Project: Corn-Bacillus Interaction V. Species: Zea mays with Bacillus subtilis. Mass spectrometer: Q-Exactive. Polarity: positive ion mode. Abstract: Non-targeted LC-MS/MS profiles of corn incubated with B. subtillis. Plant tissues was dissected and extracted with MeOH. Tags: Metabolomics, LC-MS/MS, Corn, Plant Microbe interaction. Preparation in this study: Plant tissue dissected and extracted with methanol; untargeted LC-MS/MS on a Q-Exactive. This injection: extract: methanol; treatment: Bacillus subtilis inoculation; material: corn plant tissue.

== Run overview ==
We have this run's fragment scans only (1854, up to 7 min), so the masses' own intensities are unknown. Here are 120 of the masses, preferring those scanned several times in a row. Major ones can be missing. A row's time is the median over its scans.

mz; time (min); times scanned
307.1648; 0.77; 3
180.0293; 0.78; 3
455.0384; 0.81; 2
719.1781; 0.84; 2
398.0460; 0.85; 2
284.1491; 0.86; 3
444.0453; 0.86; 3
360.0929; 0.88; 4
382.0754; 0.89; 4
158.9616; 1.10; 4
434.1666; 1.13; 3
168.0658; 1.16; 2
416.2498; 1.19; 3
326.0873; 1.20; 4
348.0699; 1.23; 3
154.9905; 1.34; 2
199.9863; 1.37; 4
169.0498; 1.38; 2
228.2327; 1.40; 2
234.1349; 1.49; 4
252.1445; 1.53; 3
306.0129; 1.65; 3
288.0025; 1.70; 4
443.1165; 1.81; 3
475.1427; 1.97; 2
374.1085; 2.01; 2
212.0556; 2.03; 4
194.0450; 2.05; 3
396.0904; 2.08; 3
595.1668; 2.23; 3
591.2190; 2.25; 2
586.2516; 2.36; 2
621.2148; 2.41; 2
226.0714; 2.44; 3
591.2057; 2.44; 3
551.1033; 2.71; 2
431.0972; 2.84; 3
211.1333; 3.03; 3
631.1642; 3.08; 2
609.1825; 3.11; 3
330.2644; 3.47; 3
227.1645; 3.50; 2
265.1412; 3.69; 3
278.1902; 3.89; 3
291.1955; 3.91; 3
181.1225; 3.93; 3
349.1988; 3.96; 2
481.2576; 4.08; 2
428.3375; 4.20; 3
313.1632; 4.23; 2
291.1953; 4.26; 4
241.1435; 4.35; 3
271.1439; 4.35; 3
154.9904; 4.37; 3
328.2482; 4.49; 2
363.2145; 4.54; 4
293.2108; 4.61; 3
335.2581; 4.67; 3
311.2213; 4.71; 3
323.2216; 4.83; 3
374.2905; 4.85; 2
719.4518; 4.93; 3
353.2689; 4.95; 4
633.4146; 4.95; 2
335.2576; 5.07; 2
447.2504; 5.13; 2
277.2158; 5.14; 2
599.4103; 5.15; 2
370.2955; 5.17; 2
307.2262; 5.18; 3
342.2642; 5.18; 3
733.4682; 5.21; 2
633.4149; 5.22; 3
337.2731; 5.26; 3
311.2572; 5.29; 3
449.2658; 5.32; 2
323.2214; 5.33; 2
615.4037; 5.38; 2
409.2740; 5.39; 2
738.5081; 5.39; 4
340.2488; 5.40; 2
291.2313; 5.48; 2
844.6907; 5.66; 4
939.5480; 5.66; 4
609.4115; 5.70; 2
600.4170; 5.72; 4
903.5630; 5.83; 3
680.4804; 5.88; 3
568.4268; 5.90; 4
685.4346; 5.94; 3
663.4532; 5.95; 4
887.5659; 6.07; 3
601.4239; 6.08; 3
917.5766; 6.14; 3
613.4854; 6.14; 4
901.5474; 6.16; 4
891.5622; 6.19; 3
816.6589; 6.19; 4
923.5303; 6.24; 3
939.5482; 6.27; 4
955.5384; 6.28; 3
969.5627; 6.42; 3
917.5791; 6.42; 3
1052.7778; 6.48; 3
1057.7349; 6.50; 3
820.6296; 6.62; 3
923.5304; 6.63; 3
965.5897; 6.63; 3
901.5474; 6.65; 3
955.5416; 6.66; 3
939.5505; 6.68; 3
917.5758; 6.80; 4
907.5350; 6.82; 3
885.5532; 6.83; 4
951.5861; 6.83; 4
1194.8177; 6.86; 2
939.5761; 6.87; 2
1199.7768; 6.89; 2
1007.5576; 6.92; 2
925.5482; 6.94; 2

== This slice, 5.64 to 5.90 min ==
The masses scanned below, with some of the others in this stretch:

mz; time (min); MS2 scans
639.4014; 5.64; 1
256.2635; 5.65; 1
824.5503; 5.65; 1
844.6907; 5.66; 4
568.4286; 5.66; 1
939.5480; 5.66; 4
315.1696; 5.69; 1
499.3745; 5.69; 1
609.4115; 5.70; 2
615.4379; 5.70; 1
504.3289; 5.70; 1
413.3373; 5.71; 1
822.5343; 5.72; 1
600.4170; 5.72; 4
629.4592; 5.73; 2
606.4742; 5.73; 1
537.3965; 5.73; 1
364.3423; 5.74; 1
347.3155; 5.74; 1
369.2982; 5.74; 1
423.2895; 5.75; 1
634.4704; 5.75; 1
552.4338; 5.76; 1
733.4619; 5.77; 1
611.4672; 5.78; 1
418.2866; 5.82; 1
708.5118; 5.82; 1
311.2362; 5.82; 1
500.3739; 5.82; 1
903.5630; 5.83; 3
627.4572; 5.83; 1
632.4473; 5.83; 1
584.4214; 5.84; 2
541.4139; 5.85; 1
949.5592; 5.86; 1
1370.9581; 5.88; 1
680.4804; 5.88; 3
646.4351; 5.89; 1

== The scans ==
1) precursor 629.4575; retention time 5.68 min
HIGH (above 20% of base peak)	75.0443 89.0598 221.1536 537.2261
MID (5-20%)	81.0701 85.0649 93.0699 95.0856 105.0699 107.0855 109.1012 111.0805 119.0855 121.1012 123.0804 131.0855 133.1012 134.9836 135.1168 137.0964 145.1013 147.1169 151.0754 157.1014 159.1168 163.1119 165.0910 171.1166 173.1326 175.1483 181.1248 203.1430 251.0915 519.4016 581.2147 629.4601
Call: Small ions: 121.1012 C9H13+, 119.0855 C9H11+, 109.1012 C8H13+, 89.0598 C4H9O2+, 75.0443 C3H7O2+. Often a marker: 89.0598 (polyethylene glycol unit); isomers are possible. Tentative formulas, best first: C42H61O4+, score 0.41. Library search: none.

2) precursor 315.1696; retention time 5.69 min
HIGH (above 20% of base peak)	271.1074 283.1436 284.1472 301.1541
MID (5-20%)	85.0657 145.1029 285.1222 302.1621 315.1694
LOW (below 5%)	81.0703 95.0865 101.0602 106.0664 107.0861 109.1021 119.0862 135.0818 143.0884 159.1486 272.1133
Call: Losses from the precursor: CH4O to 283.1436. Small ions: 85.0657 C5H9O+. Tentative formulas, best first: C18H23N2O3+, score 0.51. If right, neutral C18H22N2O3, [M+H]+. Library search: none.

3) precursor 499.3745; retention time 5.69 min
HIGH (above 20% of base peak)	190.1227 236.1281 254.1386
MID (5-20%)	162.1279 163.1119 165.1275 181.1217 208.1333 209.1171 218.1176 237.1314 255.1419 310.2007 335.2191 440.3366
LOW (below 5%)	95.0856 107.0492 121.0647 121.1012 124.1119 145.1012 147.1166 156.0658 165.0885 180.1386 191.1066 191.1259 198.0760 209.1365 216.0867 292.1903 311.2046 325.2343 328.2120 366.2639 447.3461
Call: Best ion formula, uncertain: C27H51N2O6+.

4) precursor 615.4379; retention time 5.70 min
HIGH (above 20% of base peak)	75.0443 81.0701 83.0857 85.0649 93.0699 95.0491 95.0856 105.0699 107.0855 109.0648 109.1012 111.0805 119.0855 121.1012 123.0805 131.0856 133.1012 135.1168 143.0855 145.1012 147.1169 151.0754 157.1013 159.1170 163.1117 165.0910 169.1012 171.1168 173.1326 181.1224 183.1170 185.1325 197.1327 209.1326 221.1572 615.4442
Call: Best ion formula, uncertain: C41H59O4+.

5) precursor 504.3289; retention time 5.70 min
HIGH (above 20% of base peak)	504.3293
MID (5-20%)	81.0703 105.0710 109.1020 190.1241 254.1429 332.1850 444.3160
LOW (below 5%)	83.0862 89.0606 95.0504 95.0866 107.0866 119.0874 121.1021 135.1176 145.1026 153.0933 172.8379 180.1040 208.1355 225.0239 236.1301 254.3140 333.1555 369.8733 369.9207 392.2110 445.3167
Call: Best ion formula, uncertain: C27H47NNaO6+. This scan alone may not settle the call.

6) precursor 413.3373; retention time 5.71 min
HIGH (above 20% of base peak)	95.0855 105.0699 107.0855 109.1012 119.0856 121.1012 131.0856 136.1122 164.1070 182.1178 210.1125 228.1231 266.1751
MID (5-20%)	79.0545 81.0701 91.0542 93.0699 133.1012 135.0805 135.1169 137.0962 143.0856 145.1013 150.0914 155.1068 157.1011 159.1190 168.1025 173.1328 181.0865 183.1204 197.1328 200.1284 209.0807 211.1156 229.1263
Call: Best ion formula, uncertain: C23H45N2O4+. Another ion of the same compound would help confirm this.

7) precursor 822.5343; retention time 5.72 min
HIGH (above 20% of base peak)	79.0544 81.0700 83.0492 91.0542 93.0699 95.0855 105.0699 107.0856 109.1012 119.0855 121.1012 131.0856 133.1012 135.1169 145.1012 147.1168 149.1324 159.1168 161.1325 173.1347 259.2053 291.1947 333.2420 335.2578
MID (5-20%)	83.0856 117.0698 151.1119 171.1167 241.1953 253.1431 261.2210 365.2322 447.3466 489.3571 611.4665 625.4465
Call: Ion C45H76NO12+, likely [M+NH4]+ of C45H72O12; structure open.

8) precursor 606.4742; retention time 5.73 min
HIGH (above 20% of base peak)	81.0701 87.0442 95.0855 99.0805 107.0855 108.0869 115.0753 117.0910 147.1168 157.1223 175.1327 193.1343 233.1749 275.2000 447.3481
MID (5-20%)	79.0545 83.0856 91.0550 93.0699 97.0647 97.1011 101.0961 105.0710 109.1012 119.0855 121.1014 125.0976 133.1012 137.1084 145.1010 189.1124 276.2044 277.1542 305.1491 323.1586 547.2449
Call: Best ion formula, uncertain: C36H64NO6+.

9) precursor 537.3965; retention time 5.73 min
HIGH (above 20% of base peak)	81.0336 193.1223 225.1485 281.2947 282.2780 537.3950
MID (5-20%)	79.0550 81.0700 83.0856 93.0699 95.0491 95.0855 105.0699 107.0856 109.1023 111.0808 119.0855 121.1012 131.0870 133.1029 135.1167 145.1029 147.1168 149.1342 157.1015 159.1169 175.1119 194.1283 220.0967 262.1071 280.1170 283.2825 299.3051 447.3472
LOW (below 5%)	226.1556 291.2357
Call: Best ion formula, uncertain: C35H53O4+. Another ion of the same compound would help confirm this.

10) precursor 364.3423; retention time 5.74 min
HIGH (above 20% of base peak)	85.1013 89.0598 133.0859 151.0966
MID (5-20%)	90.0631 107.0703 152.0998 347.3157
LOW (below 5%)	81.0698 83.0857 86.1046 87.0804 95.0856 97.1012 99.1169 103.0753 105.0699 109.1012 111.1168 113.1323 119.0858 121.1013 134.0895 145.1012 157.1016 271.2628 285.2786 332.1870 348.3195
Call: Losses from the precursor: NH3 to 347.3157. Tentatively 2-[2-(2-tetradecoxyethoxy)ethoxy]ethanol, CCCCCCCCCCCCCCOCCOCCOCCO or a related isomer (C20H42O4, [M+NH4]+). Class: Organooxygen compounds.

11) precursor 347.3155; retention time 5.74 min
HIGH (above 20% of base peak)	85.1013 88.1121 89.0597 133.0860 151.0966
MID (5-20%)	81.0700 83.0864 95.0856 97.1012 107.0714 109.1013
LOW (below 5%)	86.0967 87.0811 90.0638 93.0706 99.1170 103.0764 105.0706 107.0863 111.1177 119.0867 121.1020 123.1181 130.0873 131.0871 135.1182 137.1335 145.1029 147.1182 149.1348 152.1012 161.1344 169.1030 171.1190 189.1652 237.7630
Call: Comes out with scan 10, and together they fit one molecule, C20H42O4, as [M+NH4]+ there and [M+H]+ here. Likely 2-[2-(2-tetradecoxyethoxy)ethoxy]ethanol, CCCCCCCCCCCCCCOCCOCCOCCO or a close isomer (C20H42O4, [M+H]+). Class: Organooxygen compounds.

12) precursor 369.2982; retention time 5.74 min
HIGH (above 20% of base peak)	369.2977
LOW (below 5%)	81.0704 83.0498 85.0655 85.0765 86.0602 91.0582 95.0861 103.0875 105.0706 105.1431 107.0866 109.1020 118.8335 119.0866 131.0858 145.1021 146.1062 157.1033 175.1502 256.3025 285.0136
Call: Elutes with scan 11, and together they fit one molecule, C20H42O4, as [M+H]+ there and [M+Na]+ here. The ion is then C20H42NaO4+.

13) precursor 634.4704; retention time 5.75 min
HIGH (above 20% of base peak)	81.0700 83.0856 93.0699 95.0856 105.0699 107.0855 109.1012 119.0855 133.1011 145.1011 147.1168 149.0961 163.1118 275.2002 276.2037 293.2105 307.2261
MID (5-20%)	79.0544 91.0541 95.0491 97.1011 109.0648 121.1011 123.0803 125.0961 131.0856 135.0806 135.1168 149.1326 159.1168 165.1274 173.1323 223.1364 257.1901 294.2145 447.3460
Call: Best ion formula, uncertain: C37H64NO7+.

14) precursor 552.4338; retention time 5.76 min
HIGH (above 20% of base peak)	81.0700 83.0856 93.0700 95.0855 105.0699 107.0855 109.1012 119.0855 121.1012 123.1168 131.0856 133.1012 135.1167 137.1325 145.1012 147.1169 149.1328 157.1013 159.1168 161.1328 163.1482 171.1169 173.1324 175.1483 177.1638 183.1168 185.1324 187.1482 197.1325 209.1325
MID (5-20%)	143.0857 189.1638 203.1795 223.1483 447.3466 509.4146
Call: Small ions: 121.1012 C9H13+, 119.0855 C9H11+, 107.0855 C8H11+, 95.0855 C7H11+, 81.0700 C6H9+. No formula scored well. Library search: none.

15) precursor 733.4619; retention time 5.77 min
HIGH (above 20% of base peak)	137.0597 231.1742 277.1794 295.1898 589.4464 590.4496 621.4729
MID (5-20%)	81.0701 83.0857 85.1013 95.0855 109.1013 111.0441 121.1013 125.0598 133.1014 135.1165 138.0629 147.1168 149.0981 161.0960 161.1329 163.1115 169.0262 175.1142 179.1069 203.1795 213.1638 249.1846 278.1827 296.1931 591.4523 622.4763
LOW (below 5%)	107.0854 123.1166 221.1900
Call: Small ions: 147.1168 C11H15+, 135.1165 C10H15+, 109.1013 C8H13+, 95.0855 C7H11+, 81.0701 C6H9+. No formula scored well. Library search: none.

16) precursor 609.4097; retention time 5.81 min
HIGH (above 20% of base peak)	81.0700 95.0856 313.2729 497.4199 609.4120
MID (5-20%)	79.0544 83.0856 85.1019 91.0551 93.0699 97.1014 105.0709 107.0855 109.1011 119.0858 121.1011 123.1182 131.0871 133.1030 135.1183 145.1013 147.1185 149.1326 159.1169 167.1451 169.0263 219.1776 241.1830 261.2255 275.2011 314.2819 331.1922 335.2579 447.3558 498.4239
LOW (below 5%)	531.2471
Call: Losses from the precursor: C6H10O5 to 447.3558. Ion C31H62O9P+, likely [M+H]+ of C31H61O9P; structure open. Class: Glycerophospholipids.
Chance of each structure for C31H61O9P [M+H]+:
CCCCCCCCCCCCCCCC(=O)OCC(COP(=O)(O)OC)OC(=O)CCCCCCCCCCO (in silico), p=16%
CCCCCCCCCCCCCCCC(=O)OC(COC(=O)CCCCCCCCCCO)COP(=O)(O)OC (in silico), p=3%
something else, p=81%

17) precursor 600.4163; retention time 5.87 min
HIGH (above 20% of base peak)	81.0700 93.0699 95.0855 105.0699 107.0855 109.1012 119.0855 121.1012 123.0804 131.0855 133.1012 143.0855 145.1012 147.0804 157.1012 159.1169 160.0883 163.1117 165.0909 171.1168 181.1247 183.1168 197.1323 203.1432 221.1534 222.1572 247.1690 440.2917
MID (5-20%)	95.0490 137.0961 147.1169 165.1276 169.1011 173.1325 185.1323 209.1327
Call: Best ion formula, uncertain: C40H55O4+. What was isolated is the M+1 isotope of that ion.

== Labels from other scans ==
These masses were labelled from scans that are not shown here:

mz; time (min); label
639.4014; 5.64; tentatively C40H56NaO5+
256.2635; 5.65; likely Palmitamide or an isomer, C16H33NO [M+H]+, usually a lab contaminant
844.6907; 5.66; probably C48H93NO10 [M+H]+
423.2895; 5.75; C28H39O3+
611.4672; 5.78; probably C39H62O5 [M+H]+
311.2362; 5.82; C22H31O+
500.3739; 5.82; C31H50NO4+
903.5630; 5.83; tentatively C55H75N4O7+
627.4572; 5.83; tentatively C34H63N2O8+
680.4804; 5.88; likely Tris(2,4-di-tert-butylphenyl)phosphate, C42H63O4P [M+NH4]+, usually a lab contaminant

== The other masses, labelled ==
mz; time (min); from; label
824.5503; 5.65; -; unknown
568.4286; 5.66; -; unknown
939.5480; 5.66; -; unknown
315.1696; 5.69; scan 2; unknown
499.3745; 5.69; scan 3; tentatively C27H51N2O6+
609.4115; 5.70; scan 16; probably C31H61O9P [M+H]+
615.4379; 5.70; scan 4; tentatively C41H59O4+
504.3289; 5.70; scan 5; tentatively C27H47NNaO6+
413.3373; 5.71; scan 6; tentatively C23H45N2O4+
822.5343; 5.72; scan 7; probably C45H72O12 [M+NH4]+
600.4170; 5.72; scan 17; perhaps an isotope peak of C40H55O4+
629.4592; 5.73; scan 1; unknown
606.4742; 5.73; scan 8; tentatively C36H64NO6+
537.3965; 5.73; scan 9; tentatively C35H53O4+
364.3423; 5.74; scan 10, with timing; probably [M+NH4]+ of the molecule that gives 347.3155 (likely 2-[2-(2-tetradecoxyethoxy)ethoxy]ethanol or an isomer), usually a lab contaminant
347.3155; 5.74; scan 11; likely 2-[2-(2-tetradecoxyethoxy)ethoxy]ethanol or an isomer, C20H42O4 [M+H]+, usually a lab contaminant
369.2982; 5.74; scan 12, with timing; probably [M+Na]+ of the molecule that gives 347.3155 (likely 2-[2-(2-tetradecoxyethoxy)ethoxy]ethanol or an isomer), usually a lab contaminant
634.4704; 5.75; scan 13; tentatively C37H64NO7+
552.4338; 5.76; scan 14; unknown
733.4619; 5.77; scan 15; unknown
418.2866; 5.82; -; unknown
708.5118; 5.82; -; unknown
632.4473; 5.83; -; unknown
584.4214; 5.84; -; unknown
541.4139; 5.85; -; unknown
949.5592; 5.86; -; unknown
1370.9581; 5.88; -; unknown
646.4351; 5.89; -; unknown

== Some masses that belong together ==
- At 5.74 min, 3 masses probably come from one molecule, likely 2-[2-(2-tetradecoxyethoxy)ethoxy]ethanol or an isomer (C20H42O4), usually a lab contaminant: 347.3155 [M+H]+, 369.2982 [M+Na]+ and 364.3423 [M+NH4]+.